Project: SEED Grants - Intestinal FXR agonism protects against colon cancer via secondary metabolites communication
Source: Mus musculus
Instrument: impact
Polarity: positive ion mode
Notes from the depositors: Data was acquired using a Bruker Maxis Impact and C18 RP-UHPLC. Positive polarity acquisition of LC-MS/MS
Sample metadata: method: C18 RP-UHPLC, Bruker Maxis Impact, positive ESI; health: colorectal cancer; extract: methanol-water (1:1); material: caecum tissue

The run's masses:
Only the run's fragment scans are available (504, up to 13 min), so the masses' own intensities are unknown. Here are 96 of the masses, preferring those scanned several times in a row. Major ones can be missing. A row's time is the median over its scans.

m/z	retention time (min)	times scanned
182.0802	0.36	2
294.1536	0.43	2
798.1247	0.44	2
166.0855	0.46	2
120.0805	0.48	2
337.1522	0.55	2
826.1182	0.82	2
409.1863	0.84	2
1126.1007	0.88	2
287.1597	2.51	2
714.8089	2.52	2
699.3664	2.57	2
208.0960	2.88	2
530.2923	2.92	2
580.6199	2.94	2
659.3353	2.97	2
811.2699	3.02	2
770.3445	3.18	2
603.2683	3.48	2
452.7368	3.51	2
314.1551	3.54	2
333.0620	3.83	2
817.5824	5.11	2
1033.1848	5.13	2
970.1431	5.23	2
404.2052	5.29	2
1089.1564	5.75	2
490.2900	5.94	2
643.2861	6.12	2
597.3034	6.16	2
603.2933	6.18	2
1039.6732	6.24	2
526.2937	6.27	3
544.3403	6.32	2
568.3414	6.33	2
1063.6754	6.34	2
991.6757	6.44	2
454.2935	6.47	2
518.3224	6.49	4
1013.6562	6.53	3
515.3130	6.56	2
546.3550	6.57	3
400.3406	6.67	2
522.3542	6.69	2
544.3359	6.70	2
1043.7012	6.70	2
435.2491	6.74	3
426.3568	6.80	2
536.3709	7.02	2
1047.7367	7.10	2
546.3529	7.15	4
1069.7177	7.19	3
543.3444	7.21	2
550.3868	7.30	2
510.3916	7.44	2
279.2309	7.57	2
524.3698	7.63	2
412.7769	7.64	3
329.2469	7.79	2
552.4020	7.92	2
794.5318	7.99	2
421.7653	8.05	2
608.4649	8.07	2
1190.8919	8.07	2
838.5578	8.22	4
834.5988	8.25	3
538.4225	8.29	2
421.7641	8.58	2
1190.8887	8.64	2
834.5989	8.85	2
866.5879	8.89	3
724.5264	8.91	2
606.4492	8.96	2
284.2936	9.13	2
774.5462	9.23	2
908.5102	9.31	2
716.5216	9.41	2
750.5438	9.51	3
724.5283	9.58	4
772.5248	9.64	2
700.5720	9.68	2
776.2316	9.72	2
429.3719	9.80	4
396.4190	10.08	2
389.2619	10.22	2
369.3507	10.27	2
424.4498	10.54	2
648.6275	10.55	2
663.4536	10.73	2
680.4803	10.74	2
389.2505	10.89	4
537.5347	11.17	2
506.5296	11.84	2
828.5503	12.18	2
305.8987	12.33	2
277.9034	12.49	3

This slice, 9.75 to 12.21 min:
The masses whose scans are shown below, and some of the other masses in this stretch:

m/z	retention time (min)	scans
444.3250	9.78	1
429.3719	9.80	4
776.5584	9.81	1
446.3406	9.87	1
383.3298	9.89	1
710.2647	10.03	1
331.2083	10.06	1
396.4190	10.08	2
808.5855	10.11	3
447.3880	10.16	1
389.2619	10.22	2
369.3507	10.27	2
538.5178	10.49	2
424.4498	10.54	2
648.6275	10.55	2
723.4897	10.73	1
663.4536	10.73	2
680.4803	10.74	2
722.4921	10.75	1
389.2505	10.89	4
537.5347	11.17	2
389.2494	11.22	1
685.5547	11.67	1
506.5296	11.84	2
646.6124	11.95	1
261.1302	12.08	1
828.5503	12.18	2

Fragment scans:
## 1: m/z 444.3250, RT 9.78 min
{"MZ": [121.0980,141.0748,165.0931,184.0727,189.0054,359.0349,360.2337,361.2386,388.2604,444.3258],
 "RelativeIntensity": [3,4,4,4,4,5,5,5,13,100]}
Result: Ion formula probably C31H42NO+.

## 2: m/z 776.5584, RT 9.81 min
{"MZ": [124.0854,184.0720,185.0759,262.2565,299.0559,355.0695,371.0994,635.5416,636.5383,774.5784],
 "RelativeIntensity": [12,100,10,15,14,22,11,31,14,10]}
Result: Ion formula probably C45H79NO7P+. Class: Glycerophospholipids.
Peak formulas, by exact mass: m/z 635.5416 C43H71O3+

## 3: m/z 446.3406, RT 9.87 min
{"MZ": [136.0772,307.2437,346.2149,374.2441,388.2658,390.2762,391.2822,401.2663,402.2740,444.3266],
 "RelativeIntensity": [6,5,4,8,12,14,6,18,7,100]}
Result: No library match. Formula candidates: C31H44NO+ 0.55. Top candidate: [M+H]+ of C31H43NO. If C31H44NO+: assigned product ions: 390.2762 C27H36NO+, 374.2441 C26H32NO+, 346.2149 C24H28NO+. Precursor loses C4H8 to 390.2762.

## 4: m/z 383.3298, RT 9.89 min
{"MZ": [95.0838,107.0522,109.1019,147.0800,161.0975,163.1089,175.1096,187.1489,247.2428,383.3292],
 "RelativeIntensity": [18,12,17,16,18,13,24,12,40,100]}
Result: Composition C27H43O+; not identified further.

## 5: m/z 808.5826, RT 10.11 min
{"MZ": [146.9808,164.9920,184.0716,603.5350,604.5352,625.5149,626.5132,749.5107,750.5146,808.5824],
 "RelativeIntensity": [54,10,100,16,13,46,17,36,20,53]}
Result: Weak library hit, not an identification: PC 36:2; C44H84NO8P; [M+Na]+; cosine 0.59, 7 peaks. Formula: undetermined. Precursor loses C3H9N to 749.5107.

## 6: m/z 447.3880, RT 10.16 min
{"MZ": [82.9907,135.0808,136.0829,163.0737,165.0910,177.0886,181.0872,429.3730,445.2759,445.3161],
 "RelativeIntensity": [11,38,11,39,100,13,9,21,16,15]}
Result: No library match. Formula: undetermined. Low-mass fragments fit 135.0808 C9H11O+.

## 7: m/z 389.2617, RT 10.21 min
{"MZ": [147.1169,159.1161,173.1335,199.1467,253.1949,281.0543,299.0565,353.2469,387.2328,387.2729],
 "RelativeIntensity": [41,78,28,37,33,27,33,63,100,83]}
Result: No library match. Formula: undetermined. Low-mass fragments fit 159.1161 C12H15+, 147.1169 C11H15+.

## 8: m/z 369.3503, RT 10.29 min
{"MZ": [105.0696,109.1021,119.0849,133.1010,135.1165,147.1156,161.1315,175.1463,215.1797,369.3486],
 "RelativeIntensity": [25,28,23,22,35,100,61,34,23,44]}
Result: Composition C27H45+; not identified further. Class: Steroids and steroid derivatives.
Peak formulas, by exact mass: m/z 369.3486 precursor; m/z 215.1797 C16H23+; m/z 175.1463 C13H19+; m/z 161.1315 C12H17+; m/z 147.1156 C11H15+; m/z 135.1165 C10H15+; m/z 133.1010 C10H13+; m/z 119.0849 C9H11+; m/z 109.1021 C8H13+; m/z 105.0696 C8H9+

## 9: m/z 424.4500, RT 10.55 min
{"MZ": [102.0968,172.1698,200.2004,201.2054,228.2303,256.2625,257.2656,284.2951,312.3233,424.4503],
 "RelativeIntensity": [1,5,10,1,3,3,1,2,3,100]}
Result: Ion C28H58NO+, likely [M+H]+ of C28H57NO; structure open. Class: Fatty Acyls.
Peak formulas, by exact mass: m/z 424.4503 precursor; m/z 312.3233 C20H42NO+; m/z 284.2951 C18H38NO+; m/z 256.2625 C16H34NO+; m/z 228.2303 C14H30NO+; m/z 200.2004 C12H26NO+; m/z 172.1698 C10H22NO+
Candidates for C28H57NO [M+H]+, with the chance of each: N-hexadecyldodecanamide, CCCCCCCCCCCCCCCCNC(=O)CCCCCCCCCCC (0.46); N-dodecylhexadecanamide, CCCCCCCCCCCCCCCC(=O)NCCCCCCCCCCCC (0.14); N-octadecyldecanamide, CCCCCCCCCCCCCCCCCCNC(=O)CCCCCCCCC (0.07); N-octylicosanamide, CCCCCCCCCCCCCCCCCCCC(=O)NCCCCCCCC (0.04); N-tetradecyltetradecanamide, CCCCCCCCCCCCCCNC(=O)CCCCCCCCCCCCC (0.03); something else (0.26)

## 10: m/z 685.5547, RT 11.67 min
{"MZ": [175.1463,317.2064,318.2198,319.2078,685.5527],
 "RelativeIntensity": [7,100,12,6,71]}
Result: Likely the lipid CE 18:3;O (C45H74O3, [M+Na]+). This scan alone may not settle the call.
Peak formulas, by exact mass: m/z 685.5527 precursor; m/z 318.2198 C20H30O3+•; m/z 317.2064 C18H30NaO3+

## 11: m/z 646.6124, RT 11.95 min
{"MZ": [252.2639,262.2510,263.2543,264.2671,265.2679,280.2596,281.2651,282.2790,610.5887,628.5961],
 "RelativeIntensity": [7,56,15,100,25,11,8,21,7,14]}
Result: [M+H]+ of Cer 42:3;O2, C42H79NO3 (rule-based lipid annotation).
Peak formulas, by exact mass: m/z 610.5887 C42H76NO+ loss of 2 H2O; m/z 282.2790 C18H36NO+; m/z 264.2671 C18H34N+; m/z 262.2510 C18H32N+

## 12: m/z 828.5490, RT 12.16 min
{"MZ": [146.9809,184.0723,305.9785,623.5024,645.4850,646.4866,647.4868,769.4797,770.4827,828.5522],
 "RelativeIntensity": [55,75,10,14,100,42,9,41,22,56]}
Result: Composition C46H80NNaO8P+; not identified further. Class: Glycerophospholipids.
Peak formulas, by exact mass: m/z 828.5522 precursor; m/z 770.4827 C43H72NaO8P+•; m/z 769.4797 C43H71NaO8P+ loss of C3H9N; m/z 146.9809 C2H5NaO4P+

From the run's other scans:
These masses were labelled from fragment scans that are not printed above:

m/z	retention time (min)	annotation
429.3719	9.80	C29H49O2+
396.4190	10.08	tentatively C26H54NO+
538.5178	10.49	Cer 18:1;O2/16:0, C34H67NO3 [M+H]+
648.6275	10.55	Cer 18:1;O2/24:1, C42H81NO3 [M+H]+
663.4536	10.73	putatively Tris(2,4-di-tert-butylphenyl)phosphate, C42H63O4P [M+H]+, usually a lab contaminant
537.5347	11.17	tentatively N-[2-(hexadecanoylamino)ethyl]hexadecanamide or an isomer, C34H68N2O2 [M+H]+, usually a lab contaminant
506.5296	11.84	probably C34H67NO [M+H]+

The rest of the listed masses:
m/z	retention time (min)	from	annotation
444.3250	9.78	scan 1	tentatively C31H42NO+
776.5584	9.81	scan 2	tentatively C45H79NO7P+
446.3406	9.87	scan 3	unknown
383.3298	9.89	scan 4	probably C27H43O+
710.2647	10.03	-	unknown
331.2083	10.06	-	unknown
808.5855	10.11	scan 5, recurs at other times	unknown (perhaps background, or a peak's tail)
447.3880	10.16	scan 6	unknown
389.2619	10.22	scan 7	unknown
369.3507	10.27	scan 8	C27H45+
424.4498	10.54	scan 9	probably C28H57NO [M+H]+
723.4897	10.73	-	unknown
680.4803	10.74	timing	probably [M+NH4]+ of the molecule that gives 663.4536 (putatively Tris(2,4-di-tert-butylphenyl)phosphate), usually a lab contaminant
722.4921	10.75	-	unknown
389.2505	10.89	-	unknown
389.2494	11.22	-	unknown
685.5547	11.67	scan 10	likely CE 18:3;O, C45H74O3 [M+Na]+
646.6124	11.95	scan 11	Cer 42:3;O2, C42H79NO3 [M+H]+
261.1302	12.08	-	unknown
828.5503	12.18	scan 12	C46H80NNaO8P+

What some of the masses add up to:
- At 10.73 min, 2 masses probably come from one molecule, putatively Tris(2,4-di-tert-butylphenyl)phosphate (C42H63O4P), usually a lab contaminant: 663.4536 [M+H]+ and 680.4803 [M+NH4]+.